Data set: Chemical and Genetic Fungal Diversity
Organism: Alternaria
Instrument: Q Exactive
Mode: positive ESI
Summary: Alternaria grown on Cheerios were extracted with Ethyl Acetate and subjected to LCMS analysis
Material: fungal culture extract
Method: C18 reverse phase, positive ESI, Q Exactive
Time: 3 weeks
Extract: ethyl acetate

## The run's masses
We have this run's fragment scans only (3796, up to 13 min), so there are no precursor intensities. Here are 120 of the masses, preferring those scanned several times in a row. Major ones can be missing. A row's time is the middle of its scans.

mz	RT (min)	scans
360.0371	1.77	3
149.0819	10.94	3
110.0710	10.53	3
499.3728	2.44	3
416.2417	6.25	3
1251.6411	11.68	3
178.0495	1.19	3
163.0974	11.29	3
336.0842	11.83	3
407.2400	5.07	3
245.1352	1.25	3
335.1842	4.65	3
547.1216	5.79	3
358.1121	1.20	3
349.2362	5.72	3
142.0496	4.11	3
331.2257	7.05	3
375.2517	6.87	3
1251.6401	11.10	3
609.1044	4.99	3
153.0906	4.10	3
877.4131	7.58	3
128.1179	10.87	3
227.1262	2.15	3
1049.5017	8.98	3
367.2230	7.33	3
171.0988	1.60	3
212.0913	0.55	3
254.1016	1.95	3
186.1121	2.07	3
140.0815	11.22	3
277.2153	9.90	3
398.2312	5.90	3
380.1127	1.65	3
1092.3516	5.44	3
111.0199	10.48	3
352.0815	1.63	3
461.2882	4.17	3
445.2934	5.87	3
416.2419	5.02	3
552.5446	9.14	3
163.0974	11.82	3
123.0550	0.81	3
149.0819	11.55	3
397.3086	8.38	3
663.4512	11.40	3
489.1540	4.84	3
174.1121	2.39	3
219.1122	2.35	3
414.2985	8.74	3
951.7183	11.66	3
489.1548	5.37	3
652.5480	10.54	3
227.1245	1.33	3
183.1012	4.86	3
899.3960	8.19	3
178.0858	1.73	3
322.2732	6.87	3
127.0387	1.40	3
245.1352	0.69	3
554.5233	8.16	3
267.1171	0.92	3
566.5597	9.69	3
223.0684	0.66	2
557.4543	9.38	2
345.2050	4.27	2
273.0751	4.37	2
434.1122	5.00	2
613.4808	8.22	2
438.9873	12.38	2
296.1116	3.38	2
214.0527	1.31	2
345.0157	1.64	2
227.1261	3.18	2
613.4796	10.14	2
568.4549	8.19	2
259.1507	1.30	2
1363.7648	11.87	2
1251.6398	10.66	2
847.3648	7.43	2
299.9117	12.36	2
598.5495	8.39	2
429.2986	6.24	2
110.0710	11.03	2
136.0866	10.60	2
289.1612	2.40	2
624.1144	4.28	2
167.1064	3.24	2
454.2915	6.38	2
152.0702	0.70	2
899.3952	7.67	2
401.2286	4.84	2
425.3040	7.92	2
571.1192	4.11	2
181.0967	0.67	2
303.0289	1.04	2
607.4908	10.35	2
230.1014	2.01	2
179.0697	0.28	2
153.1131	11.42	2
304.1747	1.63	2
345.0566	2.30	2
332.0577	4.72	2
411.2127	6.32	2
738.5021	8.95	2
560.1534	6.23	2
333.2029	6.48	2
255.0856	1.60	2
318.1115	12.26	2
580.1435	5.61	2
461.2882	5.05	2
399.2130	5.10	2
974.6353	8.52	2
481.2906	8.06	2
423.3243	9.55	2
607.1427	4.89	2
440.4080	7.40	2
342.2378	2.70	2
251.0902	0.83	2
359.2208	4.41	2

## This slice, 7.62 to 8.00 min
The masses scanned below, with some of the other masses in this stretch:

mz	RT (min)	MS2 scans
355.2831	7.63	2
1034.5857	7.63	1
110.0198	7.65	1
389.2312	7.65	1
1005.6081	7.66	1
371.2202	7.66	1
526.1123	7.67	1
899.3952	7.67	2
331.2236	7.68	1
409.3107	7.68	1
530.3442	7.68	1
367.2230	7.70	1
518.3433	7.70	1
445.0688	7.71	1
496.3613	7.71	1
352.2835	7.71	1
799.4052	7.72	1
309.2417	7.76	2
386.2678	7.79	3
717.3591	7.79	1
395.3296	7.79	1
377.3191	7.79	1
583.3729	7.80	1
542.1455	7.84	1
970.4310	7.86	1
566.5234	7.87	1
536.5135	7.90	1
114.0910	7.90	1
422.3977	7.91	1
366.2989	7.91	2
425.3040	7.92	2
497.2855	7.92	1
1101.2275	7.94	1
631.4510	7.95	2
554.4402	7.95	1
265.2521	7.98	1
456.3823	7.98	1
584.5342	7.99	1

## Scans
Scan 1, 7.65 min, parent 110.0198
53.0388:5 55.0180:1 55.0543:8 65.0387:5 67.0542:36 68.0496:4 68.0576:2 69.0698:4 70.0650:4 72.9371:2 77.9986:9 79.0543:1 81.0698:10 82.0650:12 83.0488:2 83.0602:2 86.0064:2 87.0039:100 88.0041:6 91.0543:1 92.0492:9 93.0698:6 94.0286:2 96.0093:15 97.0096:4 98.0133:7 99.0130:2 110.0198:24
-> Likely inorganic or metal-containing ion. This scan alone may not settle the call. (p = 0.89)

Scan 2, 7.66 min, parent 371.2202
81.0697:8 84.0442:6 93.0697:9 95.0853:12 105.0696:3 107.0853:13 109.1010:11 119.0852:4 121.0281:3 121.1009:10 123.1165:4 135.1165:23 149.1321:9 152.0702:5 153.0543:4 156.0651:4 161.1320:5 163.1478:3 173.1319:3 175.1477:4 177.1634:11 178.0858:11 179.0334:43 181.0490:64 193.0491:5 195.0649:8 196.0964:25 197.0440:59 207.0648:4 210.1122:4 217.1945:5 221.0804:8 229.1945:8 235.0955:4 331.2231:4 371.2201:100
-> Fragments with one fitting formula: 163.1478 C12H19+, 161.1320 C12H17+, 156.0651 C7H10NO3+, 153.0543 C8H9O3+, 152.0702 C8H10NO2+, 149.1321 C11H17+, 135.1165 C10H15+, 123.1165 C9H15+, 121.1009 C9H13+, 119.0852 C9H11+, 109.1010 C8H13+, 107.0853 C8H11+, 105.0696 C8H9+, 95.0853 C7H11+, 93.0697 C7H9+, 84.0442 C4H6NO+, 81.0697 C6H9+. No formula scored well. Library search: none.

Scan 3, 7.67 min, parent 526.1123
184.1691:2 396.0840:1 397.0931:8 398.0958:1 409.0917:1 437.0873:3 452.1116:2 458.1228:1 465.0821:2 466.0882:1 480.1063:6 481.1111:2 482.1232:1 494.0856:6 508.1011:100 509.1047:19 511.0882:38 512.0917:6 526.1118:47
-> Ion C29H20NO9+, likely [M+H]+ of C29H19NO9; structure open. (p = 0.86).
Peak formulas, by exact mass: 480.1063 C28H18NO7+ (CH2O2 lost) | 494.0856 C28H16NO8+ (CH4O lost) | 508.1011 C29H18NO8+ (H2O lost) | 511.0882 C28H17NO9+• | 526.1118 precursor

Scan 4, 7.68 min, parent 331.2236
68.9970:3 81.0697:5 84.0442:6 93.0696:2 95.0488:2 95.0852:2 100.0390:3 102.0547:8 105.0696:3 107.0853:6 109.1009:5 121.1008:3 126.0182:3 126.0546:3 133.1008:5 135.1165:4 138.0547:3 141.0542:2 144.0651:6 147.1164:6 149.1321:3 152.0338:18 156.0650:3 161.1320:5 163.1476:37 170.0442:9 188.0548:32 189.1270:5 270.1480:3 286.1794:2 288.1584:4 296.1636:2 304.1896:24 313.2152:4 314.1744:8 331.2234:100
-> Ion formula C19H32NaO3+; adduct and structure open. Another ion of the same compound would help confirm this.

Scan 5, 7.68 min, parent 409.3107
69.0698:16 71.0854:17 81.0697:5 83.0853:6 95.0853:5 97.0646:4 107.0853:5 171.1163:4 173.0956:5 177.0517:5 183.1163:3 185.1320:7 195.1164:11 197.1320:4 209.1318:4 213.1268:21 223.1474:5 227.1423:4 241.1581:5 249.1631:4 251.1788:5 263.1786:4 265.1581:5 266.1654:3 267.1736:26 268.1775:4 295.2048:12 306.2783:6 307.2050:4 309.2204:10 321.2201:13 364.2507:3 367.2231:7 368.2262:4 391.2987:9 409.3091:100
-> Best ion formula, uncertain: C28H41O2+. This scan alone may not settle the call. (p = 0.73).
Peak formulas, by exact mass: 69.0698 C5H9+ | 71.0854 C5H11+ | 81.0697 C6H9+ | 83.0853 C6H11+ | 95.0853 C7H11+ | 97.0646 C6H9O+ | 107.0853 C8H11+ | 171.1163 C13H15+ | 173.0956 C12H13O+ | 183.1163 C14H15+ | 185.1320 C14H17+ | 195.1164 C15H15+ | 197.1320 C15H17+ | 209.1318 C16H17+ | 213.1268 C15H17O+ | 223.1474 C17H19+ | 227.1423 C16H19O+ | 241.1581 C17H21O+ | 249.1631 C19H21+ | 251.1788 C19H23+ | 263.1786 C20H23+ | 265.1581 C19H21O+ | 266.1654 C19H22O+• | 267.1736 C19H23O+ | 295.2048 C21H27O+ | 307.2050 C22H27O+ | 309.2204 C22H29O+ | 321.2201 C23H29O+ (C5H12O lost) | 391.2987 C28H39O+ (H2O lost) | 409.3091 precursor

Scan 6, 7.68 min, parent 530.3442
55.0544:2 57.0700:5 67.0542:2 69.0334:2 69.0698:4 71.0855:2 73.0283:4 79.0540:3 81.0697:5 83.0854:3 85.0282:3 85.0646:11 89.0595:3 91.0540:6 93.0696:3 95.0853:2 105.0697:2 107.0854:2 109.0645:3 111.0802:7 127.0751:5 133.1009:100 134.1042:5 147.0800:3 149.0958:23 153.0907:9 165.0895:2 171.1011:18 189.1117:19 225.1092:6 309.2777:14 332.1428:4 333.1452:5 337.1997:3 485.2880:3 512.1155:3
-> Ion C31H48NO6+, likely [M+NH4]+ of C31H44O6; structure open. (p = 0.88). Class: Benzene and substituted derivatives.
Peak formulas, by exact mass: 57.0700 C4H9+ | 69.0698 C5H9+ | 73.0283 C3H5O2+ | 81.0697 C6H9+ | 85.0646 C5H9O+ | 91.0540 C7H7+ | 111.0802 C7H11O+ | 127.0751 C7H11O2+ | 133.1009 C10H13+ | 149.0958 C10H13O+ | 153.0907 C9H13O2+ | 171.1011 C9H15O3+ | 189.1117 C9H17O4+ | 309.2777 C20H37O2+

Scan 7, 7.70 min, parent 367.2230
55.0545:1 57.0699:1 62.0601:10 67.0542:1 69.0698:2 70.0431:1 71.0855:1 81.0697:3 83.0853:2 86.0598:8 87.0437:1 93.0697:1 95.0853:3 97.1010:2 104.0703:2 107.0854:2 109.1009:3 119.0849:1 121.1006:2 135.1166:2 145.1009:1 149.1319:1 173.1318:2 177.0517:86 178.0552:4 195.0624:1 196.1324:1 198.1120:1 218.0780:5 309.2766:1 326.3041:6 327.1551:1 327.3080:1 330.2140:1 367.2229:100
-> Best ion formula, uncertain: C22H32NaO3+. (p = 0.81). Class: Prenol lipids.
Structure candidates for C22H32O3 [M+Na]+, most likely first: Tricycloalternarene 4a, COC1CCC(=O)C2=C1OC1(C)CC=C(C(C)CCC=C(C)C)C1C2 (18%) | Tricycloalternarene 4b, COC1CCC2=C(CC3C(C(C)CCC=C(C)C)=CCC3(C)O2)C1=O (16%) | not listed (66%)
Peak formulas, by exact mass: 177.0517 C8H10NaO3+ | 367.2229 precursor

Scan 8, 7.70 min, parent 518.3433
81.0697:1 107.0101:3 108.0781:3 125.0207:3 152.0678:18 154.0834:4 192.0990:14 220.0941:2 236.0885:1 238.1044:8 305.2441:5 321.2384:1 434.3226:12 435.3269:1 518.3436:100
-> Ion C28H49NNaO6+, likely [M+Na]+ of C28H49NO6; structure open. (p = 0.86).
Peak formulas, by exact mass: 107.0101 C4H4NaO2+ | 108.0781 C5H11NNa+ | 125.0207 C4H6NaO3+ | 152.0678 C6H11NNaO2+ | 154.0834 C6H13NNaO2+ | 192.0990 C9H15NNaO2+ | 220.0941 C10H15NNaO3+ | 236.0885 C10H15NNaO4+ | 238.1044 C10H17NNaO4+ | 305.2441 C18H34NaO2+ | 321.2384 C18H34NaO3+ | 434.3226 C24H45NNaO4+ (C4H4O2 lost) | 518.3436 precursor

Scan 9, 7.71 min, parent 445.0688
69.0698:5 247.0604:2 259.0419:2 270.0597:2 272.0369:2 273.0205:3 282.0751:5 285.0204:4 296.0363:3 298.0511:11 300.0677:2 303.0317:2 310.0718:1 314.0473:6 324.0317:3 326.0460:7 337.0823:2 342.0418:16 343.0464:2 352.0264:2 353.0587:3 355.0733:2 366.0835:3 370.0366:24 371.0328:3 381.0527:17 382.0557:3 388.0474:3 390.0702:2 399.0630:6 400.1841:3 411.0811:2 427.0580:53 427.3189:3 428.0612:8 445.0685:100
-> Best ion formula, uncertain: C20H17N2O8S+. (p = 0.59).
Peak formulas, by exact mass: 69.0698 C5H9+ | 247.0604 C13H11O5+ | 273.0205 C14H9O4S+ | 282.0751 C16H12NO4+ | 285.0204 C15H9O4S+ | 296.0363 C16H10NO3S+ | 314.0473 C16H12NO4S+ | 324.0317 C17H10NO4S+ | 342.0418 C17H12NO5S+ | 353.0587 C18H13N2O4S+ (C2H4O4 lost) | 355.0733 C18H15N2O4S+ (C2H2O4 lost) | 370.0366 C18H12NO6S+ (C2H5NO2 lost) | 371.0328 C17H11N2O6S+ (C3H6O2 lost) | 381.0527 C19H13N2O5S+ (CH2O2 + H2O lost) | 388.0474 C18H14NO7S+ (C2H3NO lost) | 399.0630 C19H15N2O6S+ (CH2O2 lost) | 411.0811 C20H15N2O8+ (H2S lost) | 427.0580 C20H15N2O7S+ (H2O lost) | 445.0685 precursor

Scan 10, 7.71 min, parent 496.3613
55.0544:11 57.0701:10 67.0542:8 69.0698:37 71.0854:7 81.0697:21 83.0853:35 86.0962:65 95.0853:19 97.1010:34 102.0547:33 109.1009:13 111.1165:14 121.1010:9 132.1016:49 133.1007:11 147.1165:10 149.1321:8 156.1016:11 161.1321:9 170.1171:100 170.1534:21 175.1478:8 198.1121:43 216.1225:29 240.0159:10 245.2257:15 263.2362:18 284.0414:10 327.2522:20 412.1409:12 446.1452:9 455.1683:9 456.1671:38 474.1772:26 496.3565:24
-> Appears at about the same time as scan 8, and together they fit one molecule, C28H49NO6, as [M+Na]+ there and [M+H]+ here. So this ion is probably C28H50NO6+.
Peak formulas, by exact mass: 55.0544 C4H7+ | 57.0701 C4H9+ | 67.0542 C5H7+ | 69.0698 C5H9+ | 71.0854 C5H11+ | 81.0697 C6H9+ | 83.0853 C6H11+ | 86.0962 C5H12N+ | 95.0853 C7H11+ | 97.1010 C7H13+ | 102.0547 C4H8NO2+ | 109.1009 C8H13+ | 111.1165 C8H15+ | 121.1010 C9H13+ | 132.1016 C6H14NO2+ | 133.1007 C10H13+ | 147.1165 C11H15+ | 149.1321 C11H17+ | 156.1016 C8H14NO2+ | 161.1321 C12H17+ | 170.1171 C9H16NO2+ | 170.1534 C10H20NO+ | 175.1478 C13H19+ | 198.1121 C10H16NO3+ | 216.1225 C10H18NO4+ | 245.2257 C18H29+ | 263.2362 C18H31O+ | 327.2522 C19H35O4+ | 496.3565 precursor

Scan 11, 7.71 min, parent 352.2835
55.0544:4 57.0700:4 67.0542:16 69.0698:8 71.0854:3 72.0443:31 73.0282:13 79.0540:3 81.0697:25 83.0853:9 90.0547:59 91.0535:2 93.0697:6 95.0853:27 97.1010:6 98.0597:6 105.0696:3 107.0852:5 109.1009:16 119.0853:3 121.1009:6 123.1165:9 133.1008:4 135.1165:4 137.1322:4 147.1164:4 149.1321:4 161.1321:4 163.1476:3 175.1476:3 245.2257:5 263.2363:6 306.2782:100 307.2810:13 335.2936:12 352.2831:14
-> Tentatively the lipid FA 18:2 amide of alanine (C21H37NO3, [M+H]+). (p = 0.54).
Peak formulas, by exact mass: 67.0542 C5H7+ | 69.0698 C5H9+ | 72.0443 C3H6NO+ | 73.0282 C3H5O2+ | 81.0697 C6H9+ | 83.0853 C6H11+ | 90.0547 C3H8NO2+ | 93.0697 C7H9+ | 95.0853 C7H11+ | 97.1010 C7H13+ | 98.0597 C5H8NO+ | 107.0852 C8H11+ | 109.1009 C8H13+ | 121.1009 C9H13+ | 123.1165 C9H15+ | 133.1008 C10H13+ | 135.1165 C10H15+ | 137.1322 C10H17+ | 245.2257 C18H29+ | 263.2363 C18H31O+ (C3H7NO2 lost) | 306.2782 C20H36NO+ (CH2O2 lost) | 352.2831 precursor

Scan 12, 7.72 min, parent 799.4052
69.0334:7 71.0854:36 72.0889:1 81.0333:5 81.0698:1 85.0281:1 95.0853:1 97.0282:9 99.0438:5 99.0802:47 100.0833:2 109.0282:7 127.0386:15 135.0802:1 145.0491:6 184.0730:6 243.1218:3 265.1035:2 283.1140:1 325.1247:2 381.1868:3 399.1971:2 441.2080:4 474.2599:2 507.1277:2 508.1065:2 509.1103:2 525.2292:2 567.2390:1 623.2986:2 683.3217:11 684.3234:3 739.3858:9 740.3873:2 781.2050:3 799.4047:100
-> Ion C38H64NaO16+, likely [M+Na]+ of C38H64O16; structure open. (p = 0.71).
Peak formulas, by exact mass: 69.0334 C4H5O+ | 71.0854 C5H11+ | 81.0333 C5H5O+ | 97.0282 C5H5O2+ | 99.0438 C5H7O2+ | 99.0802 C6H11O+ | 109.0282 C6H5O2+ | 127.0386 C6H7O3+ | 145.0491 C6H9O4+ | 243.1218 C12H19O5+ | 265.1035 C12H18NaO5+ | 325.1247 C14H22NaO7+ | 381.1868 C18H30NaO7+ | 399.1971 C18H32NaO8+ | 441.2080 C20H34NaO9+ | 525.2292 C24H38NaO11+ | 683.3217 C32H52NaO14+ | 739.3858 C36H60NaO14+ (C2H4O2 lost) | 799.4047 precursor

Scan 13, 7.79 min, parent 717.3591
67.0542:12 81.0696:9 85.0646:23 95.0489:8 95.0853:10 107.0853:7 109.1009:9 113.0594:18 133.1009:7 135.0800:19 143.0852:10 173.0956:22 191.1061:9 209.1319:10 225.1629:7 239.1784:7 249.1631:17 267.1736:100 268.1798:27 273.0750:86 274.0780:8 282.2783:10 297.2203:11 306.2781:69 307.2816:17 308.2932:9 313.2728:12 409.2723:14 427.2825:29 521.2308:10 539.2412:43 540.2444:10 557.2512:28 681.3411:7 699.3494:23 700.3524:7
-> Mass differences fit H2O to 699.3494. Fragments with one fitting formula: 143.0852 C11H11+, 135.0800 C9H11O+, 133.1009 C10H13+, 113.0594 C6H9O2+, 109.1009 C8H13+, 107.0853 C8H11+, 95.0853 C7H11+, 95.0489 C6H7O+, 85.0646 C5H9O+, 81.0696 C6H9+, 67.0542 C5H7+. No formula scored well. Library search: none.

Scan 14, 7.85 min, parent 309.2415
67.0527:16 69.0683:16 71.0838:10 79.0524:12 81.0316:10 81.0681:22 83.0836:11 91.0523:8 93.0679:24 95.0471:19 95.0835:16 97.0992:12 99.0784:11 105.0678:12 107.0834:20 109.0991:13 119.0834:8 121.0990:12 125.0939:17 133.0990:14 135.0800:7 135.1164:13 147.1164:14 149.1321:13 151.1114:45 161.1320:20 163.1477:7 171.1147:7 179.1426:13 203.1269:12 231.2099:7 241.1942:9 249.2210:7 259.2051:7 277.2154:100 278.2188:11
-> Ion formula C19H33O3+; adduct and structure open. This scan alone may not settle the call.

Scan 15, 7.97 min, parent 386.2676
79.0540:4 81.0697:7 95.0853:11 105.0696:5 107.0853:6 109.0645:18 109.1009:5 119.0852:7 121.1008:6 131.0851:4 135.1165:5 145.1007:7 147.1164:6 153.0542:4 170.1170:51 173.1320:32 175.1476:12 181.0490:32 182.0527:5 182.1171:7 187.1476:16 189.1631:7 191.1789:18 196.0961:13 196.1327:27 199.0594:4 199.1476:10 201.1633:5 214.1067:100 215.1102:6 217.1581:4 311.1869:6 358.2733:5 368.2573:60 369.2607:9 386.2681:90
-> Ion C24H36NO3+, likely [M+H]+ of C24H35NO3; structure open. (p = 0.90).
Peak formulas, by exact mass: 81.0697 C6H9+ | 95.0853 C7H11+ | 105.0696 C8H9+ | 107.0853 C8H11+ | 109.0645 C7H9O+ | 109.1009 C8H13+ | 119.0852 C9H11+ | 121.1008 C9H13+ | 131.0851 C10H11+ | 135.1165 C10H15+ | 145.1007 C11H13+ | 147.1164 C11H15+ | 170.1170 C9H16NO2+ | 173.1320 C13H17+ | 175.1476 C13H19+ | 182.1171 C10H16NO2+ | 187.1476 C14H19+ | 189.1631 C14H21+ | 191.1789 C14H23+ | 196.0961 C10H14NO3+ | 196.1327 C11H18NO2+ | 199.1476 C15H19+ | 201.1633 C15H21+ | 217.1581 C15H21O+ | 358.2733 C23H36NO2+ (CO lost) | 368.2573 C24H34NO2+ (H2O lost) | 386.2681 precursor

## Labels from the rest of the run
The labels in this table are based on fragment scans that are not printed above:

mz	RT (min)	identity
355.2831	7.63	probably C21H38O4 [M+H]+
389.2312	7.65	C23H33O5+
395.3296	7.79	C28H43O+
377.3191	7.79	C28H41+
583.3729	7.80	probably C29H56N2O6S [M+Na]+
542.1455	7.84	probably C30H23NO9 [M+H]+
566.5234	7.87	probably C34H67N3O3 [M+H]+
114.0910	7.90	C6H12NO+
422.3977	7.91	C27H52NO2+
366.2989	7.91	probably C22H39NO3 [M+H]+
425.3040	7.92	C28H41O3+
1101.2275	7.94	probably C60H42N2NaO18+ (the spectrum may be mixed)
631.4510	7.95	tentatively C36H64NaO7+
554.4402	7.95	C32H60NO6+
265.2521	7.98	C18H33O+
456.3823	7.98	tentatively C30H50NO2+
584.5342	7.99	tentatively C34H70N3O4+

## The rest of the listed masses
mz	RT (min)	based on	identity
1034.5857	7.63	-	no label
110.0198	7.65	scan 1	probably an inorganic or metal-containing ion
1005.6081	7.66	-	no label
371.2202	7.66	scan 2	no label
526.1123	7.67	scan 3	probably C29H19NO9 [M+H]+
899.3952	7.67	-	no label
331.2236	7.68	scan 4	probably C19H32NaO3+
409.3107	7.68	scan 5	tentatively C28H41O2+
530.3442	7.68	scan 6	probably C31H44O6 [M+NH4]+
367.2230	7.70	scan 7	tentatively C22H32NaO3+
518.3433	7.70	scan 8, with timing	probably [M+Na]+ of the molecule that gives 496.3613 (C28H49NO6)
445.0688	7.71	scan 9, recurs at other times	tentatively C20H17N2O8S+ (perhaps background, or a peak's tail)
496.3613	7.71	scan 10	probably C28H49NO6 [M+H]+
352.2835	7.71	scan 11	tentatively FA 18:2 amide of alanine, C21H37NO3 [M+H]+
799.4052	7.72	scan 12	probably C38H64O16 [M+Na]+
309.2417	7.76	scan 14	probably C19H33O3+
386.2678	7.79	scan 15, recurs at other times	probably C24H35NO3 [M+H]+ (perhaps background, or a peak's tail)
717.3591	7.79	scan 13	no label
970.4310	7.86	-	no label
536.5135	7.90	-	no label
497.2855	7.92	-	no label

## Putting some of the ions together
- At 7.71 min, 2 masses probably come from one molecule, C28H49NO6: 496.3613 [M+H]+ and 518.3433 [M+Na]+.